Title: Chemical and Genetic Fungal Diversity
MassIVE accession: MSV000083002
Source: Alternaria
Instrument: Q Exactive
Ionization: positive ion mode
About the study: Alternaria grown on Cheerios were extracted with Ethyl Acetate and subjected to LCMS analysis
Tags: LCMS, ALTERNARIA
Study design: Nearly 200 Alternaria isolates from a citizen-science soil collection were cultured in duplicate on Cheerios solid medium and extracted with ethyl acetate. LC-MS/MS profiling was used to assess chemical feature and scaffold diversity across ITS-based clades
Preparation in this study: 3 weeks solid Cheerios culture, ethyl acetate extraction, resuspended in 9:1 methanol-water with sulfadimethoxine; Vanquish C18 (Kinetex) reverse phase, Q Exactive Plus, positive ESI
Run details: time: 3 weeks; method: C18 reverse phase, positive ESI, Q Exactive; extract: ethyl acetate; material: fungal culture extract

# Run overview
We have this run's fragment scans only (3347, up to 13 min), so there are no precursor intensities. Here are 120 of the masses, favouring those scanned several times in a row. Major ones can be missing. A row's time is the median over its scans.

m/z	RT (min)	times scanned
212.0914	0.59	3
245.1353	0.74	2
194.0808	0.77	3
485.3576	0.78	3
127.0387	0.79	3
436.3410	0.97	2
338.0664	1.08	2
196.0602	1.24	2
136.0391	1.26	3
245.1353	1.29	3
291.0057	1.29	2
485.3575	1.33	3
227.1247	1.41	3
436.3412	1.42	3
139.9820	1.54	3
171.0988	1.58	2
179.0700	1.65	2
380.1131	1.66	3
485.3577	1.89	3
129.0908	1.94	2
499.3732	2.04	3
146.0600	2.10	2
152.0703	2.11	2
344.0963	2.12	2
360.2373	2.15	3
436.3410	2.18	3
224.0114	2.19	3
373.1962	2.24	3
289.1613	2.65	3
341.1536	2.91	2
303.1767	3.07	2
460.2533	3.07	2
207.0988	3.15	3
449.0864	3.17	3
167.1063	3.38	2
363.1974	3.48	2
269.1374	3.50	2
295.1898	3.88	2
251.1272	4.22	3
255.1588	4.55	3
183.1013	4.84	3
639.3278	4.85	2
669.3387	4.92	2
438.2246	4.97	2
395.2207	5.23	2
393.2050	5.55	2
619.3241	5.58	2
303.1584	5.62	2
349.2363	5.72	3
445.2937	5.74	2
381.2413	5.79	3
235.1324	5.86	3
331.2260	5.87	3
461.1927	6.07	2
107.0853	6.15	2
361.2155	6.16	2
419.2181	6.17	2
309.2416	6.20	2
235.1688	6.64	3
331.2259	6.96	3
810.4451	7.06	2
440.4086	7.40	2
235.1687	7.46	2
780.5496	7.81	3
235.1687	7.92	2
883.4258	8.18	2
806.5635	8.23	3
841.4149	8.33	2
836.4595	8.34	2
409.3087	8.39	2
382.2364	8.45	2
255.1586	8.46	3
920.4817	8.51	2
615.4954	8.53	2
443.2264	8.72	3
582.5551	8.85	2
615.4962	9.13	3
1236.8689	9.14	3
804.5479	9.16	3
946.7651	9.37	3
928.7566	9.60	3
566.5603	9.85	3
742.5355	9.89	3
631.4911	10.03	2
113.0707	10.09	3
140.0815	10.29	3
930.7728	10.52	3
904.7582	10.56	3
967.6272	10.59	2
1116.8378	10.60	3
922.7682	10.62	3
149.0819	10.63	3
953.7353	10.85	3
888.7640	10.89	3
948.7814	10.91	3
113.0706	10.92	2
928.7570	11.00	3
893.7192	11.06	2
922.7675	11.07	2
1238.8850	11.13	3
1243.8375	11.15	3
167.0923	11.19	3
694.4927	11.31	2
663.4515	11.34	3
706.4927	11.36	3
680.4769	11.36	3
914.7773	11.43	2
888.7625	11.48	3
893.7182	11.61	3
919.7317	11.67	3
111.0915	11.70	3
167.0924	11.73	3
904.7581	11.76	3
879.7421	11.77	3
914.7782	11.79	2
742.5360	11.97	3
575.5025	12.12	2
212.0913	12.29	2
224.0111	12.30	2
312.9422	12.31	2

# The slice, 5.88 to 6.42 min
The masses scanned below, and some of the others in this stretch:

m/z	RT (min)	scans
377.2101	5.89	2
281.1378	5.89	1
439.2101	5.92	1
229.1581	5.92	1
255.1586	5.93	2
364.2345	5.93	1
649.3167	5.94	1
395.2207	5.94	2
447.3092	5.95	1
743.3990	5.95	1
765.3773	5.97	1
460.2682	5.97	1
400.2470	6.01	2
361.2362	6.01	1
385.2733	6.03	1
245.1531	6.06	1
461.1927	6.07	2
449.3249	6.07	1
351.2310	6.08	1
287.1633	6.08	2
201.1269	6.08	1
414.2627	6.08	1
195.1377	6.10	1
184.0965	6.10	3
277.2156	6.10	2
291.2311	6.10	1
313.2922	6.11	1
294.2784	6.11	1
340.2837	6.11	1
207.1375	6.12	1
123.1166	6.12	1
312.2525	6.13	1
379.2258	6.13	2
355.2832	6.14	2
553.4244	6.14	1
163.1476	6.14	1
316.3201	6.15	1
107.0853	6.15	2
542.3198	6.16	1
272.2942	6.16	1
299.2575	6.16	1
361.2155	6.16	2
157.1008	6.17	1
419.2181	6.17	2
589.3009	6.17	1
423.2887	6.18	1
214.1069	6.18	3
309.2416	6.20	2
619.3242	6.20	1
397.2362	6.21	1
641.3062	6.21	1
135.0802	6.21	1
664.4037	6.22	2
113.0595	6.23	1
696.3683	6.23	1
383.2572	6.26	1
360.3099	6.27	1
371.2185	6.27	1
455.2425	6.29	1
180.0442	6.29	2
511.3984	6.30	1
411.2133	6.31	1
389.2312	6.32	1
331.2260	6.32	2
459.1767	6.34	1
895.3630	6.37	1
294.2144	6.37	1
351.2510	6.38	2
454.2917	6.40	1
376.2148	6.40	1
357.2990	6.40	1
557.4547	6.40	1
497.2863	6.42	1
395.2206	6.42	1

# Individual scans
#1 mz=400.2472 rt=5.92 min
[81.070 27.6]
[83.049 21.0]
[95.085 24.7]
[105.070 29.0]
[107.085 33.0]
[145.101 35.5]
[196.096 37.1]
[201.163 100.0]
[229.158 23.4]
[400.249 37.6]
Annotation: Formula C24H33NO4, ion [M+H]+. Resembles Altersetin (CC=CC=CC1C=CC2CC(C)CCC2C1(C)C(O)=C1C(=O)C(C(C)O)N=C1O) but not peak for peak; possibly an isomer. Ambiguous: CC=CC=CC1C=CC2CC(C)CCC2C1(C)C(=O)c1c(O)[nH]c(C(C)O)c1O fits too. Compound class: Organoheterocyclic compounds > Pyrrolines.

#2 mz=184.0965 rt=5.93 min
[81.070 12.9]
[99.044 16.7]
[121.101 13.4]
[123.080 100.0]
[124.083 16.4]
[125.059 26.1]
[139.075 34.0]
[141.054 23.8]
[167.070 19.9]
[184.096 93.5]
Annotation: Composition C9H14NO3+; not identified further. Estimated probability 1.00.

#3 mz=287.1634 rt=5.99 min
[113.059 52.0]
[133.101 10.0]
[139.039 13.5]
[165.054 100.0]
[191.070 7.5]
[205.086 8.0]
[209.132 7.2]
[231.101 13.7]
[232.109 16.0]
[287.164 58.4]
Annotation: Fragment formulas: 231.101 C14H15O3+, 165.054 C9H9O3+, 113.059 C6H9O2+. Composition C18H23O3+; not identified further. Estimated probability 0.99.

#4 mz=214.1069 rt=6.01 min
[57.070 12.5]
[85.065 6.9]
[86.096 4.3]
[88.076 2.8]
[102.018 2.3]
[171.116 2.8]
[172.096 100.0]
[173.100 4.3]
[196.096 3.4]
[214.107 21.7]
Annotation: Composition C10H16NO4+; not identified further. Estimated probability 1.00.

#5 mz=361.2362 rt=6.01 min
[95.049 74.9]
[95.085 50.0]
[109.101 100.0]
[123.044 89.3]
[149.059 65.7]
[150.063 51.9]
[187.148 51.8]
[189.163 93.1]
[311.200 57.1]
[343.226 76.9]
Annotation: Composition C22H33O4+; not identified further. Estimated probability 1.00.

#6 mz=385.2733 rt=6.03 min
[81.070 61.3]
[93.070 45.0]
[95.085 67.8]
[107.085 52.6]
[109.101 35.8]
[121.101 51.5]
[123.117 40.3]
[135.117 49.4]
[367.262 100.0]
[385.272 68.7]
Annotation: Composition C25H37O3+; not identified further. Estimated probability 1.00. Likely class: Prenol lipids.

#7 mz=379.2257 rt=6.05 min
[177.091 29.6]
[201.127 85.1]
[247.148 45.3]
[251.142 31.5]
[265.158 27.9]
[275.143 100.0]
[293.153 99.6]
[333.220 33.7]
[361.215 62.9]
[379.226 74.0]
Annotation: Fragments: 293.153 C20H21O2+, 275.143 C20H19O+, 201.127 C14H17O+. Composition C25H31O3+; not identified further. Estimated probability 1.00.

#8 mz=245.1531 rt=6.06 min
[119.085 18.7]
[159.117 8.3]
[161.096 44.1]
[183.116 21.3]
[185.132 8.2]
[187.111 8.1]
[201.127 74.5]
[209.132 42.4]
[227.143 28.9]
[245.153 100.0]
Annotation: Peaks explained: 227.143 C16H19O+, 209.132 C16H17+, 201.127 C14H17O+, 161.096 C11H13O+. Composition C16H21O2+; not identified further. Estimated probability 0.99.

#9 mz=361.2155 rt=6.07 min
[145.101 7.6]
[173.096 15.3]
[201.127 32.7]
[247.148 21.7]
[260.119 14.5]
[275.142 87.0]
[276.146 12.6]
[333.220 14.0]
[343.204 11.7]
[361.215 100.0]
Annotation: Peaks explained: 275.142 C20H19O+, 247.148 C19H19+, 201.127 C14H17O+. Composition C25H29O2+; not identified further. Estimated probability 0.96.

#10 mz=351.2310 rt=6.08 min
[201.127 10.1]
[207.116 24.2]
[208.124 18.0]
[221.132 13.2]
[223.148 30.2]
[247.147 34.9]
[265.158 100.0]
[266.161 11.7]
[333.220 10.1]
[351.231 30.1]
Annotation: Composition C24H31O2+; not identified further. Estimated probability 0.99.

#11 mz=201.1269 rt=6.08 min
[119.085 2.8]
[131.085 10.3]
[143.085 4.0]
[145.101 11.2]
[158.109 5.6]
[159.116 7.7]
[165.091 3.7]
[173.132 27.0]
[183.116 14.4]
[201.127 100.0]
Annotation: Composition C14H17O+; not identified further. Estimated probability 1.00.

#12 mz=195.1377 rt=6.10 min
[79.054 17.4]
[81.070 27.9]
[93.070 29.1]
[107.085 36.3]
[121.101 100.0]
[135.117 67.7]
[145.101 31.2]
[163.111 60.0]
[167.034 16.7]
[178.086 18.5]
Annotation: Composition C12H19O2+; not identified further. Estimated probability 1.00.

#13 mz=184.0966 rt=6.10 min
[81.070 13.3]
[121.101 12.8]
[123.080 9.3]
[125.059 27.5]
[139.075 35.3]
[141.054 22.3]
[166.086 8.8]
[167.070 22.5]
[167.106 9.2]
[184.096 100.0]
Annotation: C9H14NO3+; most likely C9H13NO3 as [M+H]+. No structure assigned. Estimated probability 0.91.
Candidates for C9H13NO3 [M+H]+, with the chance of each:
- 3-Aipta, CC(=O)C1=C(O)C(C(C)C)NC1=O, p=10%
- something else, p=90%

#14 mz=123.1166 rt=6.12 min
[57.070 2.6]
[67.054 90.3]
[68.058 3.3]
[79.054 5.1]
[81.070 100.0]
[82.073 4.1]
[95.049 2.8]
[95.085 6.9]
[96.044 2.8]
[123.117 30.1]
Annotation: Composition C9H15+; not identified further. Estimated probability 1.00.

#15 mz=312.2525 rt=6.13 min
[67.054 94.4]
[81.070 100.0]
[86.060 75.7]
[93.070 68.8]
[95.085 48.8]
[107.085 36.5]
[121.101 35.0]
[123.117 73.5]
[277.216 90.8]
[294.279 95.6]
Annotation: Composition C18H34NO3+; not identified further. Estimated probability 0.98.

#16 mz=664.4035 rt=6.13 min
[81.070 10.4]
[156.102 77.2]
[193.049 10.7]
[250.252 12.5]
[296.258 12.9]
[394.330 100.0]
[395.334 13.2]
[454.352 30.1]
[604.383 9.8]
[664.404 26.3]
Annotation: C36H58NO10+; most likely C36H57NO10 as [M+H]+. No structure assigned. Estimated probability 0.78.

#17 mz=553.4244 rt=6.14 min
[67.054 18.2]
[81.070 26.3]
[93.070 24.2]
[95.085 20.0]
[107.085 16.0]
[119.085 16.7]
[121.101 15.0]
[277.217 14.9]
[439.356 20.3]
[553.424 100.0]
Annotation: Composition C36H57O4+; not identified further. Estimated probability 0.98.

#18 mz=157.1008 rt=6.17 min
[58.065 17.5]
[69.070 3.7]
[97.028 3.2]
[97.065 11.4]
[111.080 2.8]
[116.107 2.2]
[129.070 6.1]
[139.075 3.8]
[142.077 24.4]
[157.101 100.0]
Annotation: Best ion formula, uncertain: C12H13+.

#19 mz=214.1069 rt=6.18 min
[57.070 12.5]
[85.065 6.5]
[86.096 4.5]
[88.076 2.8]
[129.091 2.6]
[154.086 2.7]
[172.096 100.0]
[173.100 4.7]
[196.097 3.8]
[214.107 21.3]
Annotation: Fragment formulas: 172.096 C8H14NO3+, 57.070 C4H9+. Composition C10H16NO4+; not identified further. Estimated probability 1.00.

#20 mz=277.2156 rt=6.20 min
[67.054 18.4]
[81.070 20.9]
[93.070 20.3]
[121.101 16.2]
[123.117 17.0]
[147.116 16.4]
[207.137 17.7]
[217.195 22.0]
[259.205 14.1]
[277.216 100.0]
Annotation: Assigned product ions: 217.195 C16H25+, 93.070 C7H9+, 81.070 C6H9+, 67.054 C5H7+. Composition C18H29O2+; not identified further. Estimated probability 1.00. Likely class: Fatty Acyls.

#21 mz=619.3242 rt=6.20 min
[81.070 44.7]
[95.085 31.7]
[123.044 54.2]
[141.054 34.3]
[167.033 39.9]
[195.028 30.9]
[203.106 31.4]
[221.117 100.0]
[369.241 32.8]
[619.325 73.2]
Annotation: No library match. Candidate ion formulas, none certain: C37H47O8+, score 0.57. If right, neutral C37H46O8, [M+H]+. If C37H47O8+: fragments: 221.117 C13H17O3+, 167.033 C8H7O4+, 123.044 C7H7O2+, 81.070 C6H9+.

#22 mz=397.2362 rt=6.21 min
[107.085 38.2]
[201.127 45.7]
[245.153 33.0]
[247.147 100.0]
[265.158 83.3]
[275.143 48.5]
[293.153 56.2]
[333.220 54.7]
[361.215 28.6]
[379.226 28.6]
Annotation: Assigned ions: 333.220 C24H29O+, 293.153 C20H21O2+, 265.158 C19H21O+, 247.147 C19H19+, 201.127 C14H17O+, 107.085 C8H11+. Composition C25H33O4+; not identified further. Estimated probability 0.99.

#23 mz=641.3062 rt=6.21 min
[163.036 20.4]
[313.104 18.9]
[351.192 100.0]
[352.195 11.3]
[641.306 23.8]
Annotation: C37H46NaO8+; most likely C37H46O8 as [M+Na]+. No structure assigned. This scan alone may not settle the call. Estimated probability 0.72.

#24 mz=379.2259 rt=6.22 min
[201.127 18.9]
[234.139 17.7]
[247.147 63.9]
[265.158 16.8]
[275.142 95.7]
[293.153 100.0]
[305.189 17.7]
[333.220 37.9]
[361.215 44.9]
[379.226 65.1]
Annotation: Composition C25H31O3+; not identified further. Estimated probability 1.00.

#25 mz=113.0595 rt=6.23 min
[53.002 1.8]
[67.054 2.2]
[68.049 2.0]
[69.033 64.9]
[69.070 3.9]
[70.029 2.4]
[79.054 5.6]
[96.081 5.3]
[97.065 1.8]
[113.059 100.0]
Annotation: Composition C6H9O2+; not identified further. May be an in-source fragment. Estimated probability 1.00.

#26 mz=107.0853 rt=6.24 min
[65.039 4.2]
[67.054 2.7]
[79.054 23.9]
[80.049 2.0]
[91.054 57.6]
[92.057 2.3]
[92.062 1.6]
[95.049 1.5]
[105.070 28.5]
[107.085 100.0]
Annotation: Assigned product ions: 91.054 C7H7+, 79.054 C6H7+, 67.054 C5H7+, 65.039 C5H5+. Composition C8H11+; not identified further. Estimated probability 1.00.

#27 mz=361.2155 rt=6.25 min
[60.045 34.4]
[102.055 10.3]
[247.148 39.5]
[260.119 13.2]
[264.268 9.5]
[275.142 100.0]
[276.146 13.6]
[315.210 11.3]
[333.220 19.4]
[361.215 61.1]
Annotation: Composition C25H29O2+; not identified further. Estimated probability 0.96.

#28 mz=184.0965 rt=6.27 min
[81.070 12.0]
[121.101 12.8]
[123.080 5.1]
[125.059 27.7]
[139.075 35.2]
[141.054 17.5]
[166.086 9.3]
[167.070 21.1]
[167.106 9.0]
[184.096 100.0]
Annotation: C9H14NO3+; most likely C9H13NO3 as [M+H]+. No structure assigned. Estimated probability 0.92.
Candidates for C9H13NO3 [M+H]+, with the chance of each:
- 3-Aipta, CC(=O)C1=C(O)C(C(C)C)NC1=O, p=20%
- something else, p=80%

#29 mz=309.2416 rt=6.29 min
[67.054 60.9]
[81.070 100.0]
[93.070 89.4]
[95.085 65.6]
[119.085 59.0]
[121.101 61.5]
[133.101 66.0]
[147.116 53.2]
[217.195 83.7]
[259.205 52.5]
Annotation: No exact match. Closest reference: FA 20:3 ([M+H]+ 307.2632), shifted by +1.9793 (+O -CH2). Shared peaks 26, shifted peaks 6. Formula C19H32O3, [M+H]+. The formula is firmer than the structure.

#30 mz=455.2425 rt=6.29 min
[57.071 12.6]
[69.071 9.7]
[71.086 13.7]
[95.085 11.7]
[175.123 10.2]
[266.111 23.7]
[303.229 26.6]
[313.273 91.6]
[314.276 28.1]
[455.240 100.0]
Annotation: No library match. No confident formula. By mass alone: 95.085 C7H11+.

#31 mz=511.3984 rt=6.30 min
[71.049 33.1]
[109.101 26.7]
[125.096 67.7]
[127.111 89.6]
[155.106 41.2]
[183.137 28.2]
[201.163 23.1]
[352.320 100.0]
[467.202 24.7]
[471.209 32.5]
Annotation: C30H55O6+; most likely C30H54O6 as [M+H]+. No structure assigned. Estimated probability 0.90.

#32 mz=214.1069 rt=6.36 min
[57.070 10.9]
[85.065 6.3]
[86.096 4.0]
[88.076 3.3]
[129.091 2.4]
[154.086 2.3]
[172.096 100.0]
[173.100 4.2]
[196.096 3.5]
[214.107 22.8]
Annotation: Composition C10H16NO4+; not identified further. Estimated probability 1.00.

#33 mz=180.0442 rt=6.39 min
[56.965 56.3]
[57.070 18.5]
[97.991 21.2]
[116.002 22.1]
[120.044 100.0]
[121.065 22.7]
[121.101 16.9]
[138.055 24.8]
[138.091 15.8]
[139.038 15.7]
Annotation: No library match. No confident formula. By mass alone: 57.070 C4H9+.

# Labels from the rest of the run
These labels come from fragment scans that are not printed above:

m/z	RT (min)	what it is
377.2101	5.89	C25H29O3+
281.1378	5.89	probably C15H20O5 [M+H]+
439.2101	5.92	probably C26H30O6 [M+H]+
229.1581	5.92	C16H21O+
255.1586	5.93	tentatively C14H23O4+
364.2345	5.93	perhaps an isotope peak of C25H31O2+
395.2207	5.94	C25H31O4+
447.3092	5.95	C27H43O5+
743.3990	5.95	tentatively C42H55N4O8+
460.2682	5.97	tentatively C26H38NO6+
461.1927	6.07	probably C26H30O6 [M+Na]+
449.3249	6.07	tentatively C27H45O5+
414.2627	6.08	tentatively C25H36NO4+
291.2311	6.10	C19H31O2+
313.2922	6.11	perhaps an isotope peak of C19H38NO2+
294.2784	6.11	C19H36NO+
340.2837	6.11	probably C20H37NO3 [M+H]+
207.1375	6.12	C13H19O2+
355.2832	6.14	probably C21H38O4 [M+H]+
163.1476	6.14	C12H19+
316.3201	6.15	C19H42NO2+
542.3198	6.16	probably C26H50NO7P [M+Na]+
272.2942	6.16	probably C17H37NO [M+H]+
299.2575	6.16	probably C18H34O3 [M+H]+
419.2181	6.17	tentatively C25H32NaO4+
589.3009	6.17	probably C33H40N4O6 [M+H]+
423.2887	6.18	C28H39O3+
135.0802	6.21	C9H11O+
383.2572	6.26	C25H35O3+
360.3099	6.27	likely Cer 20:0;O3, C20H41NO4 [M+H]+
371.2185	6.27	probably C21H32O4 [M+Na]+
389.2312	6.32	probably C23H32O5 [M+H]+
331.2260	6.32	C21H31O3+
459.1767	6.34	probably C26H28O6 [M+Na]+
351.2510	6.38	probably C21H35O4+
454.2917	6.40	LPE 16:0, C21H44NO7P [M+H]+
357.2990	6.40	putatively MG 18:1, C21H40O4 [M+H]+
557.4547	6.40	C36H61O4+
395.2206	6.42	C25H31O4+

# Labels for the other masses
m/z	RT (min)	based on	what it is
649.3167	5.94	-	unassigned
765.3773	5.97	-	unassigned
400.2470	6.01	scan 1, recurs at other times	tentatively Altersetin or an isomer, C24H33NO4 [M+H]+ (perhaps background, or a peak's tail)
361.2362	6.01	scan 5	C22H33O4+
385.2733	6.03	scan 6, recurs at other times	C25H37O3+ (perhaps background, or a peak's tail)
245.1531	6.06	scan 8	C16H21O2+
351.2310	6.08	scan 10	C24H31O2+
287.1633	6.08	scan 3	C18H23O3+
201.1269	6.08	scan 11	C14H17O+
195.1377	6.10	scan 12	C12H19O2+
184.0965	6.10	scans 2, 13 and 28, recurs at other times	probably C9H13NO3 [M+H]+ (perhaps background, or a peak's tail)
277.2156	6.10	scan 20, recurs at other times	C18H29O2+ (perhaps background, or a peak's tail)
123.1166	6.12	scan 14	C9H15+
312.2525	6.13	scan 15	C18H34NO3+
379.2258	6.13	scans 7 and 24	C25H31O3+
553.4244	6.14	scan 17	C36H57O4+
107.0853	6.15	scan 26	C8H11+
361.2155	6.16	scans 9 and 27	C25H29O2+
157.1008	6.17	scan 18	tentatively C12H13+
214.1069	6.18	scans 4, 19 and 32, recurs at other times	C10H16NO4+ (perhaps background, or a peak's tail)
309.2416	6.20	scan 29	probably C19H32O3 [M+H]+
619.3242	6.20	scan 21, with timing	probably [M+H]+ of the molecule that gives 641.3062 (C37H46O8)
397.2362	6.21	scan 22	C25H33O4+
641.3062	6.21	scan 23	probably C37H46O8 [M+Na]+
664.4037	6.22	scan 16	probably C36H57NO10 [M+H]+
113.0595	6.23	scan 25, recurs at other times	C6H9O2+ (perhaps background, or a peak's tail)
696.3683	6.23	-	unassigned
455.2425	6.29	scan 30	unassigned
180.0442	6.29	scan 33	unassigned
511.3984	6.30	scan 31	probably C30H54O6 [M+H]+
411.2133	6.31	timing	probably [M+Na]+ of the molecule that gives 389.2312 (C23H32O5)
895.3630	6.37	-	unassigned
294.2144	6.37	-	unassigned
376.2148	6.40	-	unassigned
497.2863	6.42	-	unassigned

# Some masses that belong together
- At 6.21 min, 2 masses probably come from one molecule, C37H46O8: 641.3062 [M+Na]+ and 619.3242 [M+H]+.
- At 6.32 min, 2 masses probably come from one molecule, C23H32O5: 389.2312 [M+H]+ and 411.2133 [M+Na]+.